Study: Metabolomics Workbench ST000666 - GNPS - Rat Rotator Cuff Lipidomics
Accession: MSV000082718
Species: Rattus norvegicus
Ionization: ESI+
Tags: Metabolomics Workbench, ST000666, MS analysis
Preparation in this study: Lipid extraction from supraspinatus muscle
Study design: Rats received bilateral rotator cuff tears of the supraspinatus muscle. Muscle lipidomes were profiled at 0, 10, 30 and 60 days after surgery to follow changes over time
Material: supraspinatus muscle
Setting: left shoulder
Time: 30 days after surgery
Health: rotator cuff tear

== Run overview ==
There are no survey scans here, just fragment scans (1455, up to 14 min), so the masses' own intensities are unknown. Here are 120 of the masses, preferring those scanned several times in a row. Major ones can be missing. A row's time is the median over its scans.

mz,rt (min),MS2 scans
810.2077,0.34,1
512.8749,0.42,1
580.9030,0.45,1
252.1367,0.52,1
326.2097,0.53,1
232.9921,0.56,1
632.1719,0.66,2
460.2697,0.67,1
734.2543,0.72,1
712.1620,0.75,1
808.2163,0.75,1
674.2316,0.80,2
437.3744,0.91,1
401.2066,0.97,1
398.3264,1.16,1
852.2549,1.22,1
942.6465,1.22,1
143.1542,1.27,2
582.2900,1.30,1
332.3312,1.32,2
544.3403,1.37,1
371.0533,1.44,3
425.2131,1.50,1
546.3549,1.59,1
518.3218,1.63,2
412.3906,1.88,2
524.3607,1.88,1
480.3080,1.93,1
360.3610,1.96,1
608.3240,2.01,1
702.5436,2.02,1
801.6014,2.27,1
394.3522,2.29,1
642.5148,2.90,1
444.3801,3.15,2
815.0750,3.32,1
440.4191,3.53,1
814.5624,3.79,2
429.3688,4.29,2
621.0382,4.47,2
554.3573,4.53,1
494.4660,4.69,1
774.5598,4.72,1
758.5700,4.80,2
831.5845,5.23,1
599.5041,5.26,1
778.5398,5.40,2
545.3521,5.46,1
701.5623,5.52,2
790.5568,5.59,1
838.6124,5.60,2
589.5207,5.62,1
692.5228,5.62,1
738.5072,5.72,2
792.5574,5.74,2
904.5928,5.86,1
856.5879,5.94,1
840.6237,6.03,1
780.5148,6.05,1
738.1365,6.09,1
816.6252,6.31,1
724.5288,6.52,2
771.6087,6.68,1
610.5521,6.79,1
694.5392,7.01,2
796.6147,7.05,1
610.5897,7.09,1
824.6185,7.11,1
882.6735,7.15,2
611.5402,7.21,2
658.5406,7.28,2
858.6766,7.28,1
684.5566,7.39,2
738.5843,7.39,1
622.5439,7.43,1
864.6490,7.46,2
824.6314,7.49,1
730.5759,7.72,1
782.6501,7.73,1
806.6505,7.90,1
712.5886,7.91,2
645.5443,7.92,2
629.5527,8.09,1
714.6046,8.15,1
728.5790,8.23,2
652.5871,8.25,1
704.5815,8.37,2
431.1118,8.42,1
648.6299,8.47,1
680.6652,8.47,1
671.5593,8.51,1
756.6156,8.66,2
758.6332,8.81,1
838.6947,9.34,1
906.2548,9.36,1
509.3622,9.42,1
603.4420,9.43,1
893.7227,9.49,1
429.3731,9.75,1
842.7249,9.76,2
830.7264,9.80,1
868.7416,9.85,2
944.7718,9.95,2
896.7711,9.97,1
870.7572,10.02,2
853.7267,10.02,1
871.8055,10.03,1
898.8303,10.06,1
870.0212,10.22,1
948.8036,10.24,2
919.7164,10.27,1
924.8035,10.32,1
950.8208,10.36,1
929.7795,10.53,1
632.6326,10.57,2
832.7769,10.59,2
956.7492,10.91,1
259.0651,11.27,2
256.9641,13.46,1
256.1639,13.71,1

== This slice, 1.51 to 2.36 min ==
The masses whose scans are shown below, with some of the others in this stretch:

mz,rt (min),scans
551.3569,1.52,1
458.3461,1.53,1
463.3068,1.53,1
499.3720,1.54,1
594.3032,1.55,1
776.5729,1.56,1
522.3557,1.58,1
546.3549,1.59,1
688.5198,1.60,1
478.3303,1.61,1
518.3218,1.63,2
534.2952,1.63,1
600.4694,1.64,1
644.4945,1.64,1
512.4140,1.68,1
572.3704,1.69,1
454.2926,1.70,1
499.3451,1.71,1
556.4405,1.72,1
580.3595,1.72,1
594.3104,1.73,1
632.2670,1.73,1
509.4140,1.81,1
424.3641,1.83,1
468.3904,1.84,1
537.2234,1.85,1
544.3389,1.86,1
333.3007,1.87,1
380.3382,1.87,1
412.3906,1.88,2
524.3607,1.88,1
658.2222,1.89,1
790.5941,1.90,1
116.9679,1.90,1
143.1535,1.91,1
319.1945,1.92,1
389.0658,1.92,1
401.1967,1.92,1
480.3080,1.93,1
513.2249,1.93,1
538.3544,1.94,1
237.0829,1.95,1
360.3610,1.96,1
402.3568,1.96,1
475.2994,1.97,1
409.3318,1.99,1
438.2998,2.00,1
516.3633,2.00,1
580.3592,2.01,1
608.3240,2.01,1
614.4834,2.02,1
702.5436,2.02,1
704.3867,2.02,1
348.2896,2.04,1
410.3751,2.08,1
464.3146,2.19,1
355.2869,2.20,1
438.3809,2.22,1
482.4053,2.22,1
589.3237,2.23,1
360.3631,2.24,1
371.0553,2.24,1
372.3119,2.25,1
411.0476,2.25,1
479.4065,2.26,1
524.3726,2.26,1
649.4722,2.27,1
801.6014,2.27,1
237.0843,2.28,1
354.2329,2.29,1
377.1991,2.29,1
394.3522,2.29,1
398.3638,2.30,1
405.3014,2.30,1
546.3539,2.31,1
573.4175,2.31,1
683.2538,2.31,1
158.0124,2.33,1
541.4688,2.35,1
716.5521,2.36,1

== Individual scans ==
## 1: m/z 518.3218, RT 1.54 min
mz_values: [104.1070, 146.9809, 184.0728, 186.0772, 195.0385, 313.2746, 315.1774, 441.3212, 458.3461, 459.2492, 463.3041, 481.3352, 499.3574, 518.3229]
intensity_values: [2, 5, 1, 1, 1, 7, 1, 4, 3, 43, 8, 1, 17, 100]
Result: Likely the lipid LPC 16:0 (C24H50NO7P, [M+Na]+). (p = 0.75).
Assigned peaks: 104.1070 C5H14NO+ | 313.2746 C19H37O3+ | 459.2492 C21H41NaO7P+ | 518.3229 C24H50NNaO7P+ precursor

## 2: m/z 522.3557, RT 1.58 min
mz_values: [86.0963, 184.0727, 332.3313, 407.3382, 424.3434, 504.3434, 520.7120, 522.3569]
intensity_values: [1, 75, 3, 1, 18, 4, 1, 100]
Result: The ion is C26H53NO7P+. (p = 1.00).
Assigned peaks: 184.0727 C5H15NO4P+ | 424.3434 C25H46NO4+ | 504.3434 C26H51NO6P+ | 522.3569 C26H53NO7P+ precursor

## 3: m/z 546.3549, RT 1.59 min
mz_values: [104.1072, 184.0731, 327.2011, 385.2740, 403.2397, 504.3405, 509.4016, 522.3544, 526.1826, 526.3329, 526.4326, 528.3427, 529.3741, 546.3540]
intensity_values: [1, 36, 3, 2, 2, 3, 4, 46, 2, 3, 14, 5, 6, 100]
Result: LPC 20:3, C28H52NO7P, [M+H]+; lysophosphatidylcholine by its class-specific fragments.
Assigned peaks: 184.0731 C5H15NO4P+ | 528.3427 C28H51NO6P+ | 546.3540 C28H53NO7P+ precursor

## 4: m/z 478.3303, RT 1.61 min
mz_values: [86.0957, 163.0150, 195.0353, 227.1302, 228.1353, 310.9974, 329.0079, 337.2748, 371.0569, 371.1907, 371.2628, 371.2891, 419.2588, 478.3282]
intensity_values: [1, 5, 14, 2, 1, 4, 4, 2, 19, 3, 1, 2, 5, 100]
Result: Best ion formula, uncertain: C24H49NO6P+.

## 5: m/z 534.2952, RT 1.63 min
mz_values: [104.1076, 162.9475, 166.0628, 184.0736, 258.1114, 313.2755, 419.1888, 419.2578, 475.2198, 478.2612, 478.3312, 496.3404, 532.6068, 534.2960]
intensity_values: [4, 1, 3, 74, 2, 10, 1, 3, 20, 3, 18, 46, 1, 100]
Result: Comes out with scan 1, and the two masses fit one molecule, C24H50NO7P, as [M+Na]+ there and [M+K]+ here. Going by this scan only: Neutral losses: C3H9N to 475.2198. Fragments with one fitting formula: 104.1076 C5H14NO+. No formula scored well. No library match.

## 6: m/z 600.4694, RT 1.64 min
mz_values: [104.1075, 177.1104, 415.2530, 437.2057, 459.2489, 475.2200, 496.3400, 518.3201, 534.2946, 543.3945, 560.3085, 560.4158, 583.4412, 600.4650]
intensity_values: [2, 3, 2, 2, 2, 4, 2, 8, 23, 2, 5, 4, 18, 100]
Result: Best ion formula, uncertain: C30H66NO10+.

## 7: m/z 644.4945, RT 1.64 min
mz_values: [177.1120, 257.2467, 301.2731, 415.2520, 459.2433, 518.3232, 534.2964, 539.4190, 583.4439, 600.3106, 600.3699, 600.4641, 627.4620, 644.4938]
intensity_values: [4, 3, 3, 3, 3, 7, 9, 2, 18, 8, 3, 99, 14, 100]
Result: Best ion formula, uncertain: C32H70NO11+. The call may need more than this one scan.

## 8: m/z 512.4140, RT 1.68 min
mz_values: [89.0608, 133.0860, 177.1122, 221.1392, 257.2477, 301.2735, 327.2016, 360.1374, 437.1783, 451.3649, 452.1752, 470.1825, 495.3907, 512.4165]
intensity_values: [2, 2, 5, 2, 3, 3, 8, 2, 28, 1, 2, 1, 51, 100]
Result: Likely formula C26H54O8 ([M+NH4]+, ion C26H58NO8+). (p = 0.83). Likely class: Organooxygen compounds.
Assigned peaks: 89.0608 C4H9O2+ | 133.0860 C6H13O3+ | 177.1122 C8H17O4+ | 257.2477 C16H33O2+ | 327.2016 C14H31O8+ | 495.3907 C26H55O8+ | 512.4165 C26H58NO8+ precursor
Structure candidates for C26H54O8 [M+NH4]+, most likely first: Dodecylheptaglycol, CCCCCCCCCCCCOCCOCCOCCOCCOCCOCCOCCO, p=47% | something else, p=53%

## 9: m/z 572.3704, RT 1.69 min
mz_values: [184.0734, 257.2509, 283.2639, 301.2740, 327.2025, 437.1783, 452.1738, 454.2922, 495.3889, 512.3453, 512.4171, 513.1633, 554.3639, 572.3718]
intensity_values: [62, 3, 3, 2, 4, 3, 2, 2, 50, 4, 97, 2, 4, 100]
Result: Best ion formula, uncertain: C30H55NO7P+.

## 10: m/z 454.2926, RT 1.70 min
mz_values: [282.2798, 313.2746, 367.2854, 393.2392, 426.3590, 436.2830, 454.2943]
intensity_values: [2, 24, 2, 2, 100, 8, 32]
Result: The ion is C21H45NO7P+. Some main peaks are unassigned, so the spectrum may be mixed.

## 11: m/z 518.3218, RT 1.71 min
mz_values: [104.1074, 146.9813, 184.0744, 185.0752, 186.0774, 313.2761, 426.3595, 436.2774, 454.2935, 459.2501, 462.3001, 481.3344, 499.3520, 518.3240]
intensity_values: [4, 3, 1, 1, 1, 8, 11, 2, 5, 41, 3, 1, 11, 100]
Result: Likely the lipid LPC 16:0 (C24H50NO7P, [M+Na]+). (p = 0.75).
Assigned peaks: 104.1074 C5H14NO+ | 146.9813 C2H5NaO4P+ | 454.2935 C21H45NO7P+ | 459.2501 C21H41NaO7P+ | 462.3001 C23H45NO6P+ | 518.3240 C24H50NNaO7P+ precursor

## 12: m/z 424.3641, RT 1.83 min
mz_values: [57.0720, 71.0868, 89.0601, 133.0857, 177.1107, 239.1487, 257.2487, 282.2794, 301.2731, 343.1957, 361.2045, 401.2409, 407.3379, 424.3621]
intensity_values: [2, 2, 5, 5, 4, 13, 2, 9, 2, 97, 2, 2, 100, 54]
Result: Tentatively Laureth-5, CCCCCCCCCCCCOCCOCCOCCOCCOCCO or a related isomer (C22H46O6, [M+NH4]+). (p = 0.56). Likely class: Organooxygen compounds.
Assigned peaks: 239.1487 C10H23O6+ | 407.3379 C22H47O6+ | 424.3621 C22H50NO6+ precursor

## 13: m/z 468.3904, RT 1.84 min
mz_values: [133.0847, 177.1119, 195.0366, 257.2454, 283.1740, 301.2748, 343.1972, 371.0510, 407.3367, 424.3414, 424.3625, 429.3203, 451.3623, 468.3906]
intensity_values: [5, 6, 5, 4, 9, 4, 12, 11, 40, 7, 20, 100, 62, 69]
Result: Best ion formula, uncertain: C24H54NO7+.

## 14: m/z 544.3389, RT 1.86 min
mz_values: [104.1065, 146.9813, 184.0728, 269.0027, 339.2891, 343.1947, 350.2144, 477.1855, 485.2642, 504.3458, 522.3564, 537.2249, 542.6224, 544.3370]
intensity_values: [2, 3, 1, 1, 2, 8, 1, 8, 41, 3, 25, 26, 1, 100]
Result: Likely formula C26H52NO7P ([M+Na]+, ion C26H52NNaO7P+).

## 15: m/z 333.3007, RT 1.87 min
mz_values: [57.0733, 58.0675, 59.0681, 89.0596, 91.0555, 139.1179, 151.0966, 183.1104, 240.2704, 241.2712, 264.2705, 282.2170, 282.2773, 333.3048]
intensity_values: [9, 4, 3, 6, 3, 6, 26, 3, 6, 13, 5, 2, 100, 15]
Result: Best ion formula, uncertain: C19H41O4+. The call may need more than this one scan.

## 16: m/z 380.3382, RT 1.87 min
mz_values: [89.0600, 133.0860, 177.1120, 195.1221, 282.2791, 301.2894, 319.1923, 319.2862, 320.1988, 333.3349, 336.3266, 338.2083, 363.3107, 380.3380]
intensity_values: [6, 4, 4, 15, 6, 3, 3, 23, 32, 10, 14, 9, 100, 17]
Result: Likely 3,6,9,12-Tetraoxatetracosan-1-ol, CCCCCCCCCCCCOCCOCCOCCOCCO or a close isomer (C20H42O5, [M+NH4]+). (p = 0.72). Likely class: Organooxygen compounds.
Assigned peaks: 195.1221 C8H19O5+ | 282.2791 C18H36NO+ | 319.2862 C18H39O4+ | 363.3107 C20H43O5+ | 380.3380 C20H46NO5+ precursor

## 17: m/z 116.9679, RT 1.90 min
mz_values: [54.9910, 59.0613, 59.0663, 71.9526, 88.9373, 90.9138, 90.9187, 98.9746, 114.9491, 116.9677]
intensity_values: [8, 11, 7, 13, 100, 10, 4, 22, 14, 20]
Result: Likely inorganic or metal-containing ion. (p = 0.80)

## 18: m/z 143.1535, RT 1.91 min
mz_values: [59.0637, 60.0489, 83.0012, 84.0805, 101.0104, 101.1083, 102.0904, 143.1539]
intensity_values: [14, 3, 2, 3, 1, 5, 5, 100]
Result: Likely formula C8H18N2 ([M+H]+, ion C8H19N2+).

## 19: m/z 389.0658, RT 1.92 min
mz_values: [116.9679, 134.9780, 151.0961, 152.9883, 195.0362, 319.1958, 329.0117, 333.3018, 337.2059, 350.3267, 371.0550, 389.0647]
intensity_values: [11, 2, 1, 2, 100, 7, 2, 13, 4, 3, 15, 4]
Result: Possibly a dimer of the ion at 195.0362. Neutral losses: H2O to 371.0550. No formula scored well. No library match.

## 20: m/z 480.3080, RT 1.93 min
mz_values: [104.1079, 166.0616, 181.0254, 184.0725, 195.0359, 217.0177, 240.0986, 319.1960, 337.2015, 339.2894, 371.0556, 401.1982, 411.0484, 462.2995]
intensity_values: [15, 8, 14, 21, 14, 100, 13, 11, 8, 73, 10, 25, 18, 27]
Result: Best ion formula, uncertain: C23H47NO7P+. (p = 0.83). Likely class: Glycerophospholipids.
Assigned peaks: 104.1079 C5H14NO+ | 181.0254 C5H10O5P+ | 240.0986 C8H19NO5P+ | 339.2894 C21H39O3+ | 462.2995 C23H45NO6P+

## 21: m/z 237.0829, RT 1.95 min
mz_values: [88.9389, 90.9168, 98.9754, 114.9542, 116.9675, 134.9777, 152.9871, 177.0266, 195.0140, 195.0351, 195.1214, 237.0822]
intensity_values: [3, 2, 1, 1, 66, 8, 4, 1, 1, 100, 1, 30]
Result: Likely inorganic or metal-containing ion. (p = 0.93)

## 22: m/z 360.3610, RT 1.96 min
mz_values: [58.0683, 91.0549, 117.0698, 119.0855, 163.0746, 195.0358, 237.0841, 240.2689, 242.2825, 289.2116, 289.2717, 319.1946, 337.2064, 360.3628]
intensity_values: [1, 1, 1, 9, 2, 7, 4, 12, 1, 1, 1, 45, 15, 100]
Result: Best ion formula, uncertain: C25H46N+.

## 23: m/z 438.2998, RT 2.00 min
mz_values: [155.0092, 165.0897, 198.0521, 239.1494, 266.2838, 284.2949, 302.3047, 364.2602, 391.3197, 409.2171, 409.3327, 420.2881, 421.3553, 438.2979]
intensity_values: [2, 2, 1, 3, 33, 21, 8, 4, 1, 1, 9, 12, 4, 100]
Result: C21H44NO6P, [M+H]+: LPE O-16:1 or an isomer (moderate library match).
Assigned peaks: 198.0521 C5H13NO5P+ | 266.2838 C18H36N+ | 284.2949 C18H38NO+ | 364.2602 C18H39NO4P+ | 420.2881 C21H43NO5P+ | 438.2979 C21H45NO6P+ precursor

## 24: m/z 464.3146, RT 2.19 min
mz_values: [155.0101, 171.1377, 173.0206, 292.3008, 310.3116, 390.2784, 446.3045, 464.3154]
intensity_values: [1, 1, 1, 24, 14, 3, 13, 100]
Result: [M+H]+ of LPE O-18:2, C23H46NO6P. (p = 0.95).
Assigned peaks: 292.3008 C20H38N+ | 310.3116 C20H40NO+ | 390.2784 C20H41NO4P+ | 446.3045 C23H45NO5P+ | 464.3154 C23H47NO6P+ precursor

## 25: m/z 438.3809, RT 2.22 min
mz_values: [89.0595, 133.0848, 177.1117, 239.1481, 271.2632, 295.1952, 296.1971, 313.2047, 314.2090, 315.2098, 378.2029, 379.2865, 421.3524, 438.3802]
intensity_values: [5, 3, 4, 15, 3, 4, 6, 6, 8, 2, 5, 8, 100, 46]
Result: Likely formula C23H48O6 ([M+NH4]+, ion C23H52NO6+). (p = 0.94). Likely class: Organooxygen compounds.
Assigned peaks: 239.1481 C10H23O6+ | 421.3524 C23H49O6+ | 438.3802 C23H52NO6+ precursor

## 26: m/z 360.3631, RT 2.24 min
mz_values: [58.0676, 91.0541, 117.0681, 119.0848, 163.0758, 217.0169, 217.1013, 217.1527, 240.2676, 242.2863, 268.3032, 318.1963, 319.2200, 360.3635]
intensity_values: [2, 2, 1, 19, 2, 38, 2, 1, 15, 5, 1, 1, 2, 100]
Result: Best ion formula, uncertain: C25H46N+. The call may need more than this one scan.

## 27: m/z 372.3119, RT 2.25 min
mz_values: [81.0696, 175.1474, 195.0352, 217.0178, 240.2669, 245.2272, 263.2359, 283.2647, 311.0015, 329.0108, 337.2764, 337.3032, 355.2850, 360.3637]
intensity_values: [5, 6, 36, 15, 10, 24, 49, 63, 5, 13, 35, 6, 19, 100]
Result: The ion is C21H42NO4+.

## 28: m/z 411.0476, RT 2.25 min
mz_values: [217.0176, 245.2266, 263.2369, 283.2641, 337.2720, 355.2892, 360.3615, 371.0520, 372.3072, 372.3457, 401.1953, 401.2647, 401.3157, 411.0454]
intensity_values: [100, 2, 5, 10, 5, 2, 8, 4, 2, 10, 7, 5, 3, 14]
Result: Candidate ion formulas, none certain: C11H17N4O9P2+ 0.09. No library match.

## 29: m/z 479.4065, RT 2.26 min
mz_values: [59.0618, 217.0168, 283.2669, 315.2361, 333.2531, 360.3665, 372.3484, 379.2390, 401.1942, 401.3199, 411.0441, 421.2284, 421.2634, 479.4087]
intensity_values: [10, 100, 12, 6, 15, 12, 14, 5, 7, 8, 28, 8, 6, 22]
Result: The ion is C25H55N2O6+. This ion alone may not settle the call.

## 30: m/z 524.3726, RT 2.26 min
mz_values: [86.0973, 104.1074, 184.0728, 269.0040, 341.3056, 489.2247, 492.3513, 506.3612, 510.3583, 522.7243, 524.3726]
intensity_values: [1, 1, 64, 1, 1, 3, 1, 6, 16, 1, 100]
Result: The ion is C26H55NO7P+. (p = 1.00). Likely class: Glycerophospholipids.
Assigned peaks: 184.0728 C5H15NO4P+ | 506.3612 C26H53NO6P+ | 510.3583 C25H53NO7P+ | 524.3726 C26H55NO7P+ precursor

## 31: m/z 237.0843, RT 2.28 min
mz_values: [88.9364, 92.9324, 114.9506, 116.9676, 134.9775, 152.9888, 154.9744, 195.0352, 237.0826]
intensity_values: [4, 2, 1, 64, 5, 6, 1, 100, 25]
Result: Likely calcium adduct ion: CaC8H21O3S+. (p = 0.93)

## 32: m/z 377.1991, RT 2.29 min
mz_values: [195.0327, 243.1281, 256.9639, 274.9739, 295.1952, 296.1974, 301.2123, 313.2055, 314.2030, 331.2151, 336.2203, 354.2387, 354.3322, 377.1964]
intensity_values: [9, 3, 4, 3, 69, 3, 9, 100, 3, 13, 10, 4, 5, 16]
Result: Candidate ion formulas, none certain: C20H30N2O3P+ 0.19. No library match.

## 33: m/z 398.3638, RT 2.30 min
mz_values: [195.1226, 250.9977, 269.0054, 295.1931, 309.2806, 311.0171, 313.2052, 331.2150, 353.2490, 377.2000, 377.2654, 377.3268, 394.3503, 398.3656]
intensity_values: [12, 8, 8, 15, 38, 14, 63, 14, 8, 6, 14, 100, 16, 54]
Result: Best ion formula, uncertain: C24H48NO3+.

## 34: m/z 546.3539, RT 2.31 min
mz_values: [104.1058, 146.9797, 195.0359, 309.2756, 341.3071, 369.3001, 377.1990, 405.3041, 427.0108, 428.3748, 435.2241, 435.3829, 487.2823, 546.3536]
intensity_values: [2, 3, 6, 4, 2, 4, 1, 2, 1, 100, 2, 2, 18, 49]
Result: Likely the lipid LPC 18:0 or its isomer PC O-18:0 (C26H54NO7P, [M+Na]+). A better scan would help confirm this. (p = 0.70).
Assigned peaks: 309.2756 C18H38NaO2+ | 369.3001 C22H41O4+ | 428.3748 C25H50NO4+ | 487.2823 C23H45NaO7P+ | 546.3536 C26H54NNaO7P+ precursor

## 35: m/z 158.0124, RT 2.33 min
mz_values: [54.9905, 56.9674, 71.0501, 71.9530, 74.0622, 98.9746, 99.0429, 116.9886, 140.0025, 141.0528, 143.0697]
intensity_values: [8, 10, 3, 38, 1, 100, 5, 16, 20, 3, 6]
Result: Likely inorganic or metal-containing ion. (p = 0.80)

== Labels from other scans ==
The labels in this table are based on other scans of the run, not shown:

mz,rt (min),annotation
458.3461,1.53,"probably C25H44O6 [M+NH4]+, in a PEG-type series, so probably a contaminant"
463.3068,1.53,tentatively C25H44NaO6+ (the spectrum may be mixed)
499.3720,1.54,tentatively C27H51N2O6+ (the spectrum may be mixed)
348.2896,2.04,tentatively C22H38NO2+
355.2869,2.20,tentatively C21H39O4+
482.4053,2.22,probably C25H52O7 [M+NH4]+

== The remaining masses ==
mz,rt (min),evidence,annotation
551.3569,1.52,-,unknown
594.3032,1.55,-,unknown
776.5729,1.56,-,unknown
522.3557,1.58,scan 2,C26H53NO7P+
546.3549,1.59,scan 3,"LPC 20:3, C28H52NO7P [M+H]+"
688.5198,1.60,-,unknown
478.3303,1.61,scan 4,tentatively C24H49NO6P+
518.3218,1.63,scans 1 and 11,"likely LPC 16:0, C24H50NO7P [M+Na]+"
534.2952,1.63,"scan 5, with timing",probably [M+K]+ of the molecule that gives 518.3218 (likely LPC 16:0)
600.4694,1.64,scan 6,tentatively C30H66NO10+
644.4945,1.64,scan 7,tentatively C32H70NO11+
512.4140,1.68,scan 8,probably C26H54O8 [M+NH4]+
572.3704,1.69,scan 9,tentatively C30H55NO7P+
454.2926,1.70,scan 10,probably C21H45NO7P+ (the spectrum may be mixed)
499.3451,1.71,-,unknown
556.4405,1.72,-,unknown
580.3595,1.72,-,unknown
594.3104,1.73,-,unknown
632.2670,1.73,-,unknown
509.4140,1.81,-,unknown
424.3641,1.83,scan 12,"tentatively Laureth-5 or an isomer, C22H46O6 [M+NH4]+, usually a lab contaminant"
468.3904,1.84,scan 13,tentatively C24H54NO7+
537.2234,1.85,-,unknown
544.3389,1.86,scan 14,probably C26H52NO7P [M+Na]+
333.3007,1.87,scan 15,tentatively C19H41O4+
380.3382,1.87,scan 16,"likely 3,6,9,12-Tetraoxatetracosan-1-ol or an isomer, C20H42O5 [M+NH4]+, usually a lab contaminant"
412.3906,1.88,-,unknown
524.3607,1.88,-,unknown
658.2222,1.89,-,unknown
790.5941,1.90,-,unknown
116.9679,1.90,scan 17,probably an inorganic or metal-containing ion
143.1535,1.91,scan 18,probably C8H18N2 [M+H]+
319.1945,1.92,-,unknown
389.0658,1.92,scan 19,unknown
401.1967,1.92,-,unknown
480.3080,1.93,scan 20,tentatively C23H47NO7P+
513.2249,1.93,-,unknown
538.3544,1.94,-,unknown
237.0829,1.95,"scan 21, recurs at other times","probably an inorganic or metal-containing ion (perhaps background, or a peak's tail)"
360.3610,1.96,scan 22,tentatively C25H46N+
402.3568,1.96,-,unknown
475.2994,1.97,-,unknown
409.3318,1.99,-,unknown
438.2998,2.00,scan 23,"tentatively LPE O-16:1 or an isomer, C21H44NO6P [M+H]+"
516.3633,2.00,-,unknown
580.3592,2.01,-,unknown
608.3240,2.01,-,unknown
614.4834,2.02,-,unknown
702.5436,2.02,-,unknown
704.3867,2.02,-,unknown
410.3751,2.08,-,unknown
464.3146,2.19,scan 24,"LPE O-18:2, C23H46NO6P [M+H]+"
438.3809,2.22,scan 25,probably C23H48O6 [M+NH4]+
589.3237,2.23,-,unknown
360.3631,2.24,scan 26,tentatively C25H46N+
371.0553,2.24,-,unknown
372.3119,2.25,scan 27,probably C21H42NO4+
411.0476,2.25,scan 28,unknown
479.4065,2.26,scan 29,probably C25H55N2O6+
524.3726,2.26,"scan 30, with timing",probably [M+H]+ of the molecule that gives 546.3539 (likely LPC 18:0 or its isomer PC O-18:0)
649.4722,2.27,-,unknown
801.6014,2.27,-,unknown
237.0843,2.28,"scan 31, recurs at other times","probably a calcium adduct ion (perhaps background, or a peak's tail)"
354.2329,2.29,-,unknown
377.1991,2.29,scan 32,unknown
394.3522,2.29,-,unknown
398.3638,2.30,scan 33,tentatively C24H48NO3+
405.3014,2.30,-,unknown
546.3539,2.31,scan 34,"likely LPC 18:0 or its isomer PC O-18:0, C26H54NO7P [M+Na]+"
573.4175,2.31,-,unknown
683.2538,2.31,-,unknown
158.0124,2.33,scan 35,probably an inorganic or metal-containing ion
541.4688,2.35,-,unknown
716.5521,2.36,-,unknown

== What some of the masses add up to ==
- At 1.63 min, 2 masses probably come from one molecule, likely LPC 16:0 (C24H50NO7P): 518.3218 [M+Na]+ and 534.2952 [M+K]+.
- At 2.31 min, 2 masses probably come from one molecule, likely LPC 18:0 or its isomer PC O-18:0 (C26H54NO7P): 546.3539 [M+Na]+ and 524.3726 [M+H]+.